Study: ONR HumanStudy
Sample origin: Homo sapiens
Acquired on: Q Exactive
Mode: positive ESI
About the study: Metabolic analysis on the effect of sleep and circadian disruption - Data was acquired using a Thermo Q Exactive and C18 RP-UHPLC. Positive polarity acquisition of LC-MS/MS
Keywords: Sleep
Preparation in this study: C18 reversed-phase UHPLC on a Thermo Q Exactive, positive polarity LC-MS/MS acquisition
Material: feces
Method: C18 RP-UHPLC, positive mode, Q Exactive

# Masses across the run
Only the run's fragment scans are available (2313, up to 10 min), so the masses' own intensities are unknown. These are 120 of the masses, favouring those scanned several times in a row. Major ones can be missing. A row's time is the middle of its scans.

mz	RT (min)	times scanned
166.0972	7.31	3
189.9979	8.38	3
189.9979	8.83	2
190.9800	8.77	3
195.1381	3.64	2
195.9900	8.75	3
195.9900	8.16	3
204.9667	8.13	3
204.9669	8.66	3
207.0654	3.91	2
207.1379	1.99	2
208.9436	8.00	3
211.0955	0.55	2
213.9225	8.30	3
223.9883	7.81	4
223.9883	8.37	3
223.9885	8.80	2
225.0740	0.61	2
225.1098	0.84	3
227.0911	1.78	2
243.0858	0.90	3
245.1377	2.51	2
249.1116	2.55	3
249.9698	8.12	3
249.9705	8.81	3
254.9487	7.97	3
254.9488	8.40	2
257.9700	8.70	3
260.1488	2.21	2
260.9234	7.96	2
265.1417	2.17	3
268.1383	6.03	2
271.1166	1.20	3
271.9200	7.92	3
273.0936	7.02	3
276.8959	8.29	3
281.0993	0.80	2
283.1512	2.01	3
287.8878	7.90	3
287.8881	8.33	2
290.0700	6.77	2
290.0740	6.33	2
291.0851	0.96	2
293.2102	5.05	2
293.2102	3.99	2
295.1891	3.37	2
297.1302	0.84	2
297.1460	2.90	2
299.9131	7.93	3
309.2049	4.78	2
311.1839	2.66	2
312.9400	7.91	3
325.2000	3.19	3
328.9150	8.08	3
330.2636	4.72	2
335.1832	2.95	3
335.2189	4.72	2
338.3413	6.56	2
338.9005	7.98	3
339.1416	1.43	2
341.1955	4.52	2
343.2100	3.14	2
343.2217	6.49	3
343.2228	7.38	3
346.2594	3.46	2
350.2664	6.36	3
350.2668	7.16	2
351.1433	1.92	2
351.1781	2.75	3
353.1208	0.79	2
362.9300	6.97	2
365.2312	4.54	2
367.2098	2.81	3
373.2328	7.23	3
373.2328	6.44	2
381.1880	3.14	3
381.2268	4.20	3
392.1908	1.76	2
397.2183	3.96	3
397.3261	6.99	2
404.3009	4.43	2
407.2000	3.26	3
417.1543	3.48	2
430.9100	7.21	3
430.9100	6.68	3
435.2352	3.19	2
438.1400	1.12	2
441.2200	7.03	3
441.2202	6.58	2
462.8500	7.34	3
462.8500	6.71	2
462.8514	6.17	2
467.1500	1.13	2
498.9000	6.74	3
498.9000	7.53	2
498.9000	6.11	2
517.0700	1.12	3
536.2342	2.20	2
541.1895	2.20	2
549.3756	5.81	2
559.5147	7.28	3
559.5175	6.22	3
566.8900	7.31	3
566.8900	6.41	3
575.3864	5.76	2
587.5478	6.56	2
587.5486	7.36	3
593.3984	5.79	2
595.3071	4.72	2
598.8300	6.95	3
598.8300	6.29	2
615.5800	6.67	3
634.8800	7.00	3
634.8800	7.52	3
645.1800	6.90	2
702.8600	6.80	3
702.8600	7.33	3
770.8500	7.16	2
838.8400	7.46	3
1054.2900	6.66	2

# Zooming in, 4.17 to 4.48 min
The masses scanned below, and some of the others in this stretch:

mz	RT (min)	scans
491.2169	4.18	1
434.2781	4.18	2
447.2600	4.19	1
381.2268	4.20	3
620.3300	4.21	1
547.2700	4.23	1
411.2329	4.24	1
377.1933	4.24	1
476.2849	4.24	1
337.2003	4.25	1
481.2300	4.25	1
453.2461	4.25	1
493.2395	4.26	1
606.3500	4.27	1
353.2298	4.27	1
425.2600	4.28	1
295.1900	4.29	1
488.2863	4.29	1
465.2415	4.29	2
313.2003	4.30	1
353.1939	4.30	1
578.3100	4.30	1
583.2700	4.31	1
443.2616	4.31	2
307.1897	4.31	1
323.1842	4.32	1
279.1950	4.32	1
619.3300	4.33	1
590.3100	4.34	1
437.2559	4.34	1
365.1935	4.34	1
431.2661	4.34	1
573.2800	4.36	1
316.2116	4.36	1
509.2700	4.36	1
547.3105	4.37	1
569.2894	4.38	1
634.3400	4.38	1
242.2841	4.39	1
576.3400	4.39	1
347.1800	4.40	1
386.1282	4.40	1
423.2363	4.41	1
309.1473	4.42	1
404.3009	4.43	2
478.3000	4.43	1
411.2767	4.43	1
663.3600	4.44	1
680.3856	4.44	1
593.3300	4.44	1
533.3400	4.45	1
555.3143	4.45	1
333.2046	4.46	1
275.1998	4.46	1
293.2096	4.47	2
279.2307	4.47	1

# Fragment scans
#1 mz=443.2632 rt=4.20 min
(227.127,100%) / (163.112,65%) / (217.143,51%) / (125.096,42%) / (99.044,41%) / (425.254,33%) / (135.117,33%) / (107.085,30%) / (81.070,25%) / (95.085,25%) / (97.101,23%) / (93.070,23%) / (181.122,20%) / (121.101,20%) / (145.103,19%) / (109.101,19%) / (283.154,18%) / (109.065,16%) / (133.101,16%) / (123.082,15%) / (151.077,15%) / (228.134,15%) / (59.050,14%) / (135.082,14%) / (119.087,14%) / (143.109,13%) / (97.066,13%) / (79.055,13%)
Tentative composition C23H39O8+. Estimated probability 0.56.
Annotated peaks:
m/z 425.254 C23H37O7+
m/z 283.154 C15H23O5+
m/z 227.127 C12H19O4+
m/z 217.143 C11H21O4+
m/z 181.122 C11H17O2+
m/z 163.112 C11H15O+
m/z 135.117 C10H15+
m/z 133.101 C10H13+
m/z 121.101 C9H13+
m/z 109.101 C8H13+
m/z 109.065 C7H9O+
m/z 107.085 C8H11+
m/z 99.044 C5H7O2+
m/z 97.101 C7H13+
m/z 97.066 C6H9O+
m/z 95.085 C7H11+
m/z 93.070 C7H9+
m/z 81.070 C6H9+
m/z 79.055 C6H7+
m/z 59.050 C3H7O+

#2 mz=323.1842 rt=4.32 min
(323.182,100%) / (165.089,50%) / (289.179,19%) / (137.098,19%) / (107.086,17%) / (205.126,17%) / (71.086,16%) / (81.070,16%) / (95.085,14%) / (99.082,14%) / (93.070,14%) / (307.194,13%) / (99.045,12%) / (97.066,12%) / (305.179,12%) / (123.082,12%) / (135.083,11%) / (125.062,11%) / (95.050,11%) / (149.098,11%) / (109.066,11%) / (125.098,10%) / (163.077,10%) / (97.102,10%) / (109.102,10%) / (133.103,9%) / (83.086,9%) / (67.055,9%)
By mass alone: 109.102 C8H13+, 107.086 C8H11+, 99.082 C6H11O+, 99.045 C5H7O2+, 97.102 C7H13+, 97.066 C6H9O+, 95.085 C7H11+, 95.050 C6H7O+, 93.070 C7H9+, 83.086 C6H11+, 81.070 C6H9+, 71.086 C5H11+, 67.055 C5H7+. No formula scored well. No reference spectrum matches.

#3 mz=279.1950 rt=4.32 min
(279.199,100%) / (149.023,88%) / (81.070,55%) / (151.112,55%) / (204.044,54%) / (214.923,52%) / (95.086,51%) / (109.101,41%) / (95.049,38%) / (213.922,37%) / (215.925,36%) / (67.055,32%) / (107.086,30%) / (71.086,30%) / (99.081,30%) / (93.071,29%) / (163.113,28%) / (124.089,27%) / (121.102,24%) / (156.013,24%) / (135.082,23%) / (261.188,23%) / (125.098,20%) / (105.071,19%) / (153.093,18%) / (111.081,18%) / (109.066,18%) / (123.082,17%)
Formula candidates: C17H27O3+, score 0.89. Assuming C17H27O3+: assigned ions: 151.112 C10H15O+, 121.102 C9H13+, 111.081 C7H11O+, 109.101 C8H13+, 109.066 C7H9O+, 107.086 C8H11+, 105.071 C8H9+, 99.081 C6H11O+, 95.086 C7H11+, 95.049 C6H7O+, 93.071 C7H9+, 81.070 C6H9+, 71.086 C5H11+, 67.055 C5H7+. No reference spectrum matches. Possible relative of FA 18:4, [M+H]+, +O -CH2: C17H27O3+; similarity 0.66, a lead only.

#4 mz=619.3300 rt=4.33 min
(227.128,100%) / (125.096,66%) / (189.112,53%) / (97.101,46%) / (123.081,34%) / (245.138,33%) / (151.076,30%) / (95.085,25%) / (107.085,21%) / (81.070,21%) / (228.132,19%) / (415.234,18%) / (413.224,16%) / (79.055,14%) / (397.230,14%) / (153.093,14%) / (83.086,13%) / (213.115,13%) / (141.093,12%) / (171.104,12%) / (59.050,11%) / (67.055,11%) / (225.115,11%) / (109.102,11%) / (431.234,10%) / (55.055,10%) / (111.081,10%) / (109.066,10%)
Ion C30H51O13+, likely [M+H]+ of C30H50O13; structure open. A better scan would help confirm this. Estimated probability 0.80.
Annotated peaks:
m/z 415.234 C21H35O8+
m/z 245.138 C12H21O5+
m/z 227.128 C12H19O4+
m/z 189.112 C9H17O4+
m/z 151.076 C9H11O2+
m/z 111.081 C7H11O+
m/z 109.102 C8H13+
m/z 109.066 C7H9O+
m/z 107.085 C8H11+
m/z 97.101 C7H13+
m/z 95.085 C7H11+
m/z 83.086 C6H11+
m/z 81.070 C6H9+
m/z 79.055 C6H7+
m/z 67.055 C5H7+
m/z 59.050 C3H7O+
m/z 55.055 C4H7+

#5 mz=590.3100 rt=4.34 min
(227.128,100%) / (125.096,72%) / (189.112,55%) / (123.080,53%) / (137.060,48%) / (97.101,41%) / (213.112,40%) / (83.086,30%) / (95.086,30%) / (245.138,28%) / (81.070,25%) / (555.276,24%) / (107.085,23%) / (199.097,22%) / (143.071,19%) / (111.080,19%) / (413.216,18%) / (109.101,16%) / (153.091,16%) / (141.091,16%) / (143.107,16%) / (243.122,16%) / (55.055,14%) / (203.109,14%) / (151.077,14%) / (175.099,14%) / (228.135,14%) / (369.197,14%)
Tentative composition C28H49NO10P+. A better scan would help confirm this. Estimated probability 0.56.
Annotated peaks:
m/z 555.276 C28H44O9P+
m/z 245.138 C12H21O5+
m/z 243.122 C12H19O5+
m/z 228.135 C8H23NO4P+
m/z 227.128 C12H19O4+
m/z 213.112 C11H17O4+
m/z 199.097 C10H15O4+
m/z 189.112 C9H17O4+
m/z 153.091 C9H13O2+
m/z 143.107 C8H15O2+
m/z 143.071 C7H11O3+
m/z 141.091 C8H13O2+
m/z 137.060 C8H9O2+
m/z 111.080 C7H11O+
m/z 109.101 C8H13+
m/z 107.085 C8H11+
m/z 97.101 C7H13+
m/z 95.086 C7H11+
m/z 83.086 C6H11+
m/z 81.070 C6H9+
m/z 55.055 C4H7+

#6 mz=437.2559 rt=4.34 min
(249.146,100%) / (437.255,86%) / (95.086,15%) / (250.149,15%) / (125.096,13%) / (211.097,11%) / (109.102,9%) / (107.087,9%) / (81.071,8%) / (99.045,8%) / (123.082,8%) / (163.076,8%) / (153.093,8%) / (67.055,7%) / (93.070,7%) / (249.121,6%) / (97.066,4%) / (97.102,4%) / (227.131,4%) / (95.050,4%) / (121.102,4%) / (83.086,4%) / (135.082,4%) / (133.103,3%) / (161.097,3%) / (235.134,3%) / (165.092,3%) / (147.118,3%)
By mass alone: 109.102 C8H13+, 107.087 C8H11+, 99.045 C5H7O2+, 95.086 C7H11+, 93.070 C7H9+, 81.071 C6H9+, 67.055 C5H7+. No formula scored well. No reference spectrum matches.

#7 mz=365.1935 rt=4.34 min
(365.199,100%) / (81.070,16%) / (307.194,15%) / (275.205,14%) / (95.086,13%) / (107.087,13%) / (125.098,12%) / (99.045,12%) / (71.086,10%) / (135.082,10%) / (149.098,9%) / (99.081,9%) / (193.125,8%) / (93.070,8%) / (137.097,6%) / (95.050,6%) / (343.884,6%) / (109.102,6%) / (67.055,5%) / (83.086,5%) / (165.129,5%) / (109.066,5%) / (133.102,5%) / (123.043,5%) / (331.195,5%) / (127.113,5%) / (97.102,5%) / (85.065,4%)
By mass alone: 127.113 C8H15O+, 109.102 C8H13+, 109.066 C7H9O+, 107.087 C8H11+, 99.081 C6H11O+, 99.045 C5H7O2+, 97.102 C7H13+, 95.086 C7H11+, 93.070 C7H9+, 83.086 C6H11+, 81.070 C6H9+, 71.086 C5H11+, 67.055 C5H7+. No formula scored well. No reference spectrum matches.

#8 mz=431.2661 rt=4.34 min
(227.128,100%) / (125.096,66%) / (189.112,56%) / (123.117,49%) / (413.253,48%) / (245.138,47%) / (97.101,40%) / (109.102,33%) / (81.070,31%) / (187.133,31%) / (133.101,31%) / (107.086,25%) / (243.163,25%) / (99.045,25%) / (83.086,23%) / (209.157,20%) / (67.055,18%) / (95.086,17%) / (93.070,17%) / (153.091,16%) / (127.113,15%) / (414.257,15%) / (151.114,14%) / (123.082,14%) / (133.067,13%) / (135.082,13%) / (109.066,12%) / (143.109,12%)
Tentative composition C22H39O8+. Estimated probability 0.59.
Annotated peaks:
m/z 413.253 C22H37O7+
m/z 245.138 C12H21O5+
m/z 227.128 C12H19O4+
m/z 189.112 C9H17O4+
m/z 187.133 C10H19O3+
m/z 153.091 C9H13O2+
m/z 133.101 C10H13+
m/z 123.117 C9H15+
m/z 109.102 C8H13+
m/z 107.086 C8H11+
m/z 99.045 C5H7O2+
m/z 97.101 C7H13+
m/z 95.086 C7H11+
m/z 93.070 C7H9+
m/z 83.086 C6H11+
m/z 81.070 C6H9+
m/z 67.055 C5H7+

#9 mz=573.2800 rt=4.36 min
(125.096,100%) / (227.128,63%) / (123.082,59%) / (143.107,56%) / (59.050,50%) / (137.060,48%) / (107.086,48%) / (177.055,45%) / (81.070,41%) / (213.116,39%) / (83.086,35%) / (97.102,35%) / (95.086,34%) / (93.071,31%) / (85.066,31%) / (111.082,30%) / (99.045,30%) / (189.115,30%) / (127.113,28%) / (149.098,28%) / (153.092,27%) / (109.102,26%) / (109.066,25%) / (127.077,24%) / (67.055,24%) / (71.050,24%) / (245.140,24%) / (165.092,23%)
By mass alone: 111.082 C7H11O+, 109.102 C8H13+, 107.086 C8H11+, 99.045 C5H7O2+, 97.102 C7H13+, 95.086 C7H11+, 93.071 C7H9+, 85.066 C5H9O+, 83.086 C6H11+, 81.070 C6H9+, 71.050 C4H7O+, 67.055 C5H7+, 59.050 C3H7O+. No formula scored well. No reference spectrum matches.

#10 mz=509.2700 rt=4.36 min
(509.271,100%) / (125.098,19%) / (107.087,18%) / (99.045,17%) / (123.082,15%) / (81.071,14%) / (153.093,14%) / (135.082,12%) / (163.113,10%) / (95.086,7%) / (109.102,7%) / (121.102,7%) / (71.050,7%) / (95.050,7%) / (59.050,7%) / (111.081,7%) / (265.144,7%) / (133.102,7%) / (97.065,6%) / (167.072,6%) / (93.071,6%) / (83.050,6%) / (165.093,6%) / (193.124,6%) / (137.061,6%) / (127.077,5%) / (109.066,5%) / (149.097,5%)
By mass alone: 163.113 C11H15O+, 149.097 C10H13O+, 133.102 C10H13+, 127.077 C7H11O2+, 121.102 C9H13+, 111.081 C7H11O+, 109.102 C8H13+, 109.066 C7H9O+, 107.087 C8H11+, 99.045 C5H7O2+, 97.065 C6H9O+, 95.086 C7H11+, 93.071 C7H9+, 81.071 C6H9+, 71.050 C4H7O+, 59.050 C3H7O+. No formula scored well. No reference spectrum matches.

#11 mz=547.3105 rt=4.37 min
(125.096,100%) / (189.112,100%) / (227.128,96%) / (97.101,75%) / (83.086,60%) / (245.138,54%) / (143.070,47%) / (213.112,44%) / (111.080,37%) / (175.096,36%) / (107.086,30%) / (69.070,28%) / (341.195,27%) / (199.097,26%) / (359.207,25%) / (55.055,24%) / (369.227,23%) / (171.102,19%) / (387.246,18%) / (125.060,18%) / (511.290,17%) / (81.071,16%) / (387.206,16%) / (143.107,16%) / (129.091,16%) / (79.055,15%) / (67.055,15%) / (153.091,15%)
Tentative composition C27H47O11+.
Annotated peaks:
m/z 511.290 C27H43O9+
m/z 369.227 C20H33O6+
m/z 359.207 C18H31O7+
m/z 341.195 C18H29O6+
m/z 245.138 C12H21O5+
m/z 227.128 C12H19O4+
m/z 213.112 C11H17O4+
m/z 199.097 C10H15O4+
m/z 189.112 C9H17O4+
m/z 175.096 C8H15O4+
m/z 171.102 C9H15O3+
m/z 153.091 C9H13O2+
m/z 143.107 C8H15O2+
m/z 143.070 C7H11O3+
m/z 129.091 C7H13O2+
m/z 125.060 C7H9O2+
m/z 111.080 C7H11O+
m/z 107.086 C8H11+
m/z 97.101 C7H13+
m/z 83.086 C6H11+
m/z 81.071 C6H9+
m/z 79.055 C6H7+
m/z 69.070 C5H9+
m/z 67.055 C5H7+
m/z 55.055 C4H7+

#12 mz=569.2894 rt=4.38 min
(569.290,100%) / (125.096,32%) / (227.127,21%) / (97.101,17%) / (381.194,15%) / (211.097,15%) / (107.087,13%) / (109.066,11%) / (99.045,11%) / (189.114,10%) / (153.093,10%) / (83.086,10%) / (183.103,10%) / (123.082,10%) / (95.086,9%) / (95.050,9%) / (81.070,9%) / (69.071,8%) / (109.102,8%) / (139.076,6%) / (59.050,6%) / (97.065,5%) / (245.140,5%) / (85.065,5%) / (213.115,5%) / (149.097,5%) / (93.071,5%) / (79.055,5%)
Tentative composition C27H46NaO11+. Estimated probability 0.57.
Annotated peaks:
m/z 569.290 C27H46NaO11+ (precursor)
m/z 245.140 C12H21O5+
m/z 227.127 C12H19O4+
m/z 211.097 C11H15O4+
m/z 149.097 C10H13O+
m/z 139.076 C8H11O2+
m/z 109.102 C8H13+
m/z 109.066 C7H9O+
m/z 107.087 C8H11+
m/z 99.045 C5H7O2+
m/z 97.101 C7H13+
m/z 97.065 C6H9O+
m/z 95.086 C7H11+
m/z 95.050 C6H7O+
m/z 93.071 C7H9+
m/z 85.065 C5H9O+
m/z 83.086 C6H11+
m/z 81.070 C6H9+
m/z 79.055 C6H7+
m/z 69.071 C5H9+
m/z 59.050 C3H7O+

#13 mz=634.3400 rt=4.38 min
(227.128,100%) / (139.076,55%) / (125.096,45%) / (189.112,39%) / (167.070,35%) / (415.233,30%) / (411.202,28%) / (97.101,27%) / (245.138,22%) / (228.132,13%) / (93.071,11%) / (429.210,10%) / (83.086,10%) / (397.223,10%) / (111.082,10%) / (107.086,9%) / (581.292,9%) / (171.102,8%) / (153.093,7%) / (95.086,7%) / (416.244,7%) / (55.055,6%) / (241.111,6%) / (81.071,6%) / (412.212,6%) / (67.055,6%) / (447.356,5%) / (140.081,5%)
Tentative composition C30H52NO13+. Estimated probability 0.69.
Annotated peaks:
m/z 581.292 C30H45O11+
m/z 429.210 C21H33O9+
m/z 415.233 C21H35O8+
m/z 411.202 C21H31O8+
m/z 397.223 C21H33O7+
m/z 245.138 C12H21O5+
m/z 227.128 C12H19O4+
m/z 189.112 C9H17O4+
m/z 171.102 C9H15O3+
m/z 167.070 C9H11O3+
m/z 139.076 C8H11O2+
m/z 107.086 C8H11+
m/z 97.101 C7H13+
m/z 95.086 C7H11+
m/z 93.071 C7H9+
m/z 83.086 C6H11+
m/z 81.071 C6H9+
m/z 67.055 C5H7+
m/z 55.055 C4H7+

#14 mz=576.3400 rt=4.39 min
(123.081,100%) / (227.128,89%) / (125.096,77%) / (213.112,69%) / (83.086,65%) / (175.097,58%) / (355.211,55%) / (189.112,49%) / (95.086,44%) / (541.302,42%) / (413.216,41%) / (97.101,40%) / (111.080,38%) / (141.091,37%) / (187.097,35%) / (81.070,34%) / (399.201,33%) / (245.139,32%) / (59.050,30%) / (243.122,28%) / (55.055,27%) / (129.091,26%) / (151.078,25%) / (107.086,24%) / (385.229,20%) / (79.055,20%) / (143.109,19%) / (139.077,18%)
Tentative composition C28H50NO11+. Estimated probability 0.56.
Annotated peaks:
m/z 541.302 C28H45O10+
m/z 413.216 C21H33O8+
m/z 399.201 C20H31O8+
m/z 355.211 C19H31O6+
m/z 245.139 C12H21O5+
m/z 243.122 C12H19O5+
m/z 227.128 C12H19O4+
m/z 213.112 C11H17O4+
m/z 189.112 C9H17O4+
m/z 187.097 C9H15O4+
m/z 175.097 C8H15O4+
m/z 141.091 C8H13O2+
m/z 129.091 C7H13O2+
m/z 111.080 C7H11O+
m/z 107.086 C8H11+
m/z 97.101 C7H13+
m/z 95.086 C7H11+
m/z 83.086 C6H11+
m/z 81.070 C6H9+
m/z 79.055 C6H7+
m/z 59.050 C3H7O+
m/z 55.055 C4H7+

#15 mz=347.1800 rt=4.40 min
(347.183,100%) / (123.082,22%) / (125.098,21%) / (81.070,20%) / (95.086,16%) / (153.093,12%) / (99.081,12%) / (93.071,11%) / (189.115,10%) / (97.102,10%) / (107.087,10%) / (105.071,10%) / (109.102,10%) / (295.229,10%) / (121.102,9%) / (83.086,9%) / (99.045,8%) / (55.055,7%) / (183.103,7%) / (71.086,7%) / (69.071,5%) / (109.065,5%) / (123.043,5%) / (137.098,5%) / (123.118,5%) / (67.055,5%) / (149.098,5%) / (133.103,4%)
By mass alone: 123.118 C9H15+, 121.102 C9H13+, 109.102 C8H13+, 107.087 C8H11+, 105.071 C8H9+, 99.081 C6H11O+, 97.102 C7H13+, 95.086 C7H11+, 93.071 C7H9+, 83.086 C6H11+, 81.070 C6H9+, 71.086 C5H11+, 69.071 C5H9+, 67.055 C5H7+, 55.055 C4H7+. No formula scored well. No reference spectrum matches.

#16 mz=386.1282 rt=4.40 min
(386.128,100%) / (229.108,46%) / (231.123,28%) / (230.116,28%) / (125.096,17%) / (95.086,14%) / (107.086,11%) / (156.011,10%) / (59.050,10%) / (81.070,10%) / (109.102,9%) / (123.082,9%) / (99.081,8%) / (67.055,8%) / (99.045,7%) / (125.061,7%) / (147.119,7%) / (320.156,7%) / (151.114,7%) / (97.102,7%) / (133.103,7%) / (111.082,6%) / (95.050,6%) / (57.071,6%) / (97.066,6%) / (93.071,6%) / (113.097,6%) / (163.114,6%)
Ion C18H20N5O3S+, likely [M+H]+ of C18H19N5O3S; structure open. A better scan would help confirm this. Estimated probability 0.92.
Annotated peaks:
m/z 386.128 C18H20N5O3S+ (precursor)
m/z 231.123 C12H15N4O+
m/z 229.108 C12H13N4O+
m/z 156.011 C6H6NO2S+
m/z 125.061 C7H9O2+
m/z 113.097 C7H13O+
m/z 111.082 C7H11O+
m/z 109.102 C8H13+
m/z 107.086 C8H11+
m/z 99.081 C6H11O+
m/z 99.045 C5H7O2+
m/z 97.102 C7H13+
m/z 97.066 C6H9O+
m/z 95.086 C7H11+
m/z 95.050 C6H7O+
m/z 93.071 C7H9+
m/z 81.070 C6H9+
m/z 67.055 C5H7+
m/z 59.050 C3H7O+
m/z 57.071 C4H9+

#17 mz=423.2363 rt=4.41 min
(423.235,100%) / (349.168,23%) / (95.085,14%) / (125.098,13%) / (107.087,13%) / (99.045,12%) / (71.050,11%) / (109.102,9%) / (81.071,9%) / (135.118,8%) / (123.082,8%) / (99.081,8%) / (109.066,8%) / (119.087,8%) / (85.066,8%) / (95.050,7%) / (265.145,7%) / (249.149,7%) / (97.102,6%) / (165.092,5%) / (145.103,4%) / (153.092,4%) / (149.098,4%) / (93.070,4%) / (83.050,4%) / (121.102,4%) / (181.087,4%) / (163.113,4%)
Tentative composition C21H36NaO7+. Another ion of the same compound would help confirm this. Estimated probability 0.59.
Annotated peaks:
m/z 423.235 C21H36NaO7+ (precursor)
m/z 265.145 C15H21O4+
m/z 249.149 C15H21O3+
m/z 165.092 C10H13O2+
m/z 121.102 C9H13+
m/z 119.087 C9H11+
m/z 109.102 C8H13+
m/z 109.066 C7H9O+
m/z 107.087 C8H11+
m/z 99.081 C6H11O+
m/z 99.045 C5H7O2+
m/z 97.102 C7H13+
m/z 95.085 C7H11+
m/z 95.050 C6H7O+
m/z 93.070 C7H9+
m/z 85.066 C5H9O+
m/z 83.050 C5H7O+
m/z 81.071 C6H9+
m/z 71.050 C4H7O+

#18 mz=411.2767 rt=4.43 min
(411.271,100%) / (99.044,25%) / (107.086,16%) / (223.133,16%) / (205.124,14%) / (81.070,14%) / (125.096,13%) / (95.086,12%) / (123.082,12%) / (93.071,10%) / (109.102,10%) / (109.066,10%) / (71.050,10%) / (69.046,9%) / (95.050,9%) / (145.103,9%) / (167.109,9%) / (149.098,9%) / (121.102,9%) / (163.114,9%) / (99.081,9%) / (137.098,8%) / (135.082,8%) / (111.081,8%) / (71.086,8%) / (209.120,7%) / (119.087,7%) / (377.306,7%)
Ion C23H39O6+, likely [M+H]+ of C23H38O6; structure open. Estimated probability 0.79.
Annotated peaks:
m/z 411.271 C23H39O6+ (precursor)
m/z 223.133 C13H19O3+
m/z 205.124 C13H17O2+
m/z 121.102 C9H13+
m/z 119.087 C9H11+
m/z 111.081 C7H11O+
m/z 109.102 C8H13+
m/z 107.086 C8H11+
m/z 99.081 C6H11O+
m/z 99.044 C5H7O2+
m/z 95.086 C7H11+
m/z 95.050 C6H7O+
m/z 93.071 C7H9+
m/z 81.070 C6H9+
m/z 71.086 C5H11+
m/z 71.050 C4H7O+

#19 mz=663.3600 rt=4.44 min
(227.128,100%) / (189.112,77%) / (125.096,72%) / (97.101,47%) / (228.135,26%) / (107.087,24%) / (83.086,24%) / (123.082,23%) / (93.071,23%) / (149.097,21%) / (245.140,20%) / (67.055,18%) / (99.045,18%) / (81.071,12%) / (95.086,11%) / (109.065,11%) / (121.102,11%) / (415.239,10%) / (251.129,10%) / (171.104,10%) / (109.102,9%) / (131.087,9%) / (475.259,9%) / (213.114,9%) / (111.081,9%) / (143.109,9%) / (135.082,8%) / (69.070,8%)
Ion C32H55O14+, likely [M+H]+ of C32H54O14; structure open. Estimated probability 0.85.
Annotated peaks:
m/z 251.129 C14H19O4+
m/z 245.140 C12H21O5+
m/z 227.128 C12H19O4+
m/z 213.114 C11H17O4+
m/z 189.112 C9H17O4+
m/z 131.087 C10H11+
m/z 121.102 C9H13+
m/z 111.081 C7H11O+
m/z 109.102 C8H13+
m/z 109.065 C7H9O+
m/z 107.087 C8H11+
m/z 99.045 C5H7O2+
m/z 97.101 C7H13+
m/z 95.086 C7H11+
m/z 93.071 C7H9+
m/z 83.086 C6H11+
m/z 81.071 C6H9+
m/z 69.070 C5H9+
m/z 67.055 C5H7+

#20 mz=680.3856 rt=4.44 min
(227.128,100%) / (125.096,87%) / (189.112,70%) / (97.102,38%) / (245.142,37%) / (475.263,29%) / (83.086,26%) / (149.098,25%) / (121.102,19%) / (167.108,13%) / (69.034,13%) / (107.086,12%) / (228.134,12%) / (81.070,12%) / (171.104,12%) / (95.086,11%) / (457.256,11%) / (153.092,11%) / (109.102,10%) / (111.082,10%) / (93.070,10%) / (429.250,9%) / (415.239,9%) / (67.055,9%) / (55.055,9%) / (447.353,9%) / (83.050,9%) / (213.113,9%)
Comes out with scan 19, and the two masses fit one molecule, C32H54O14, as [M+H]+ there and [M+NH4]+ here. The ion is then C32H58NO14+.
Annotated peaks:
m/z 429.250 C22H37O8+
m/z 227.128 C12H19O4+
m/z 213.113 C11H17O4+
m/z 189.112 C9H17O4+
m/z 153.092 C9H13O2+
m/z 121.102 C9H13+
m/z 111.082 C7H11O+
m/z 109.102 C8H13+
m/z 107.086 C8H11+
m/z 97.102 C7H13+
m/z 95.086 C7H11+
m/z 93.070 C7H9+
m/z 83.086 C6H11+
m/z 83.050 C5H7O+
m/z 81.070 C6H9+
m/z 69.034 C4H5O+
m/z 67.055 C5H7+
m/z 55.055 C4H7+

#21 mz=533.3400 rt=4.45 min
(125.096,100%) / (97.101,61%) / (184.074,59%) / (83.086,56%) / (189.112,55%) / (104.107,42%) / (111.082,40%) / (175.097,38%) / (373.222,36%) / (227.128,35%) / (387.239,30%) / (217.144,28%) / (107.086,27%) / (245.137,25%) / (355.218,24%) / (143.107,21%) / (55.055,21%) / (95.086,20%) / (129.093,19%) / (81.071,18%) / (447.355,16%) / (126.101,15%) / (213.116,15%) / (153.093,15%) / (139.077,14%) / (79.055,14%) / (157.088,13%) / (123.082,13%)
By mass alone: 111.082 C7H11O+, 107.086 C8H11+, 104.107 C5H14NO+, 97.101 C7H13+, 95.086 C7H11+, 83.086 C6H11+, 81.071 C6H9+, 79.055 C6H7+, 55.055 C4H7+. Formula candidates: C30H49N2O4S+, score 0.26; C33H45N2O4+, score 0.08. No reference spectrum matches.

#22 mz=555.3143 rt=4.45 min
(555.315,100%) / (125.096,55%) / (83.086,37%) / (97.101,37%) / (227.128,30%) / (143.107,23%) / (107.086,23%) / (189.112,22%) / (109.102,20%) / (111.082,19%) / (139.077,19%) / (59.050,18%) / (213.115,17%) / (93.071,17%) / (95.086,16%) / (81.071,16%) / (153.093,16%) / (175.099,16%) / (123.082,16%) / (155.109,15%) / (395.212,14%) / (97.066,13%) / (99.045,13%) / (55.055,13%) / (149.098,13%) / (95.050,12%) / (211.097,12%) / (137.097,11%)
Tentative composition C27H48NaO10+.
Annotated peaks:
m/z 555.315 C27H48NaO10+ (precursor)
m/z 227.128 C12H19O4+
m/z 211.097 C11H15O4+
m/z 189.112 C9H17O4+
m/z 143.107 C8H15O2+
m/z 137.097 C9H13O+
m/z 111.082 C7H11O+
m/z 109.102 C8H13+
m/z 107.086 C8H11+
m/z 99.045 C5H7O2+
m/z 97.101 C7H13+
m/z 97.066 C6H9O+
m/z 95.086 C7H11+
m/z 95.050 C6H7O+
m/z 93.071 C7H9+
m/z 83.086 C6H11+
m/z 81.071 C6H9+
m/z 59.050 C3H7O+
m/z 55.055 C4H7+

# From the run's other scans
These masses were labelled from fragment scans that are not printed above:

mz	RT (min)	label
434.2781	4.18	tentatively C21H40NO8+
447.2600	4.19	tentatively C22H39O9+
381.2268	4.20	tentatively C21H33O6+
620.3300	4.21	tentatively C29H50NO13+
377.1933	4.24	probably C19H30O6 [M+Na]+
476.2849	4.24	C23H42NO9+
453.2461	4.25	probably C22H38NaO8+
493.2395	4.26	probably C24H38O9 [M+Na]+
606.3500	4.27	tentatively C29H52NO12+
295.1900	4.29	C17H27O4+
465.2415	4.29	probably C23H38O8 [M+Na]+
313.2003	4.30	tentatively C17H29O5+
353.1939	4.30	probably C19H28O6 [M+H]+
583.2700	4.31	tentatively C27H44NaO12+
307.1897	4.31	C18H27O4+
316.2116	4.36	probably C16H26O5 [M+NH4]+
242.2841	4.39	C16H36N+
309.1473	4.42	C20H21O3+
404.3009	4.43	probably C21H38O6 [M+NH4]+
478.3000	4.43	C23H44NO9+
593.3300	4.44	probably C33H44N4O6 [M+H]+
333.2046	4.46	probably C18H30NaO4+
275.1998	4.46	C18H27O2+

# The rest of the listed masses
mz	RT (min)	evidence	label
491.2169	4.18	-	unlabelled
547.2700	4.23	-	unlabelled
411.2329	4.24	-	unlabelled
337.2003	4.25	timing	probably [M+H-H2O]+ of the molecule that gives 377.1933 (C19H30O6)
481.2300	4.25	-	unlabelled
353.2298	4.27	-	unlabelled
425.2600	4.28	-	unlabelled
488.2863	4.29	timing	probably [M+NH4]+ of the molecule that gives 493.2395 (C24H38O9)
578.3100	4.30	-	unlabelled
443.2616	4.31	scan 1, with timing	probably [M+H]+ of the molecule that gives 465.2415 (C23H38O8)
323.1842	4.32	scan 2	unlabelled
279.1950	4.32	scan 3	unlabelled
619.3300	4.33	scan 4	probably C30H50O13 [M+H]+
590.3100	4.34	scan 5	tentatively C28H49NO10P+
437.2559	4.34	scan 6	unlabelled
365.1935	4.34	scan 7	unlabelled
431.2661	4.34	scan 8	tentatively C22H39O8+
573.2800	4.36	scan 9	unlabelled
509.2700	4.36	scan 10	unlabelled
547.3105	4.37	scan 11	tentatively C27H47O11+
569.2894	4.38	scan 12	tentatively C27H46NaO11+
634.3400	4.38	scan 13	tentatively C30H52NO13+
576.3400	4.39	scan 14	tentatively C28H50NO11+
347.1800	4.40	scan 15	unlabelled
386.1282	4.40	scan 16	probably C18H19N5O3S [M+H]+
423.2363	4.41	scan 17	tentatively C21H36NaO7+
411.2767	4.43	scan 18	probably C23H38O6 [M+H]+
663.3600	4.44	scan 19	probably C32H54O14 [M+H]+
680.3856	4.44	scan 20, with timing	probably [M+NH4]+ of the molecule that gives 663.3600 (C32H54O14)
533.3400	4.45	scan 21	unlabelled
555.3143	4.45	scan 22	tentatively C27H48NaO10+
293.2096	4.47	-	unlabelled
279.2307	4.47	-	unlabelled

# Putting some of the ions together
- At 4.24 min, 2 masses probably come from one molecule, C19H30O6: 377.1933 [M+Na]+ and 337.2003 [M+H-H2O]+.
- At 4.26 min, 2 masses probably come from one molecule, C24H38O9: 493.2395 [M+Na]+ and 488.2863 [M+NH4]+.
- At 4.29 min, 2 masses probably come from one molecule, C23H38O8: 465.2415 [M+Na]+ and 443.2616 [M+H]+.
- At 4.44 min, 2 masses probably come from one molecule, C32H54O14: 663.3600 [M+H]+ and 680.3856 [M+NH4]+.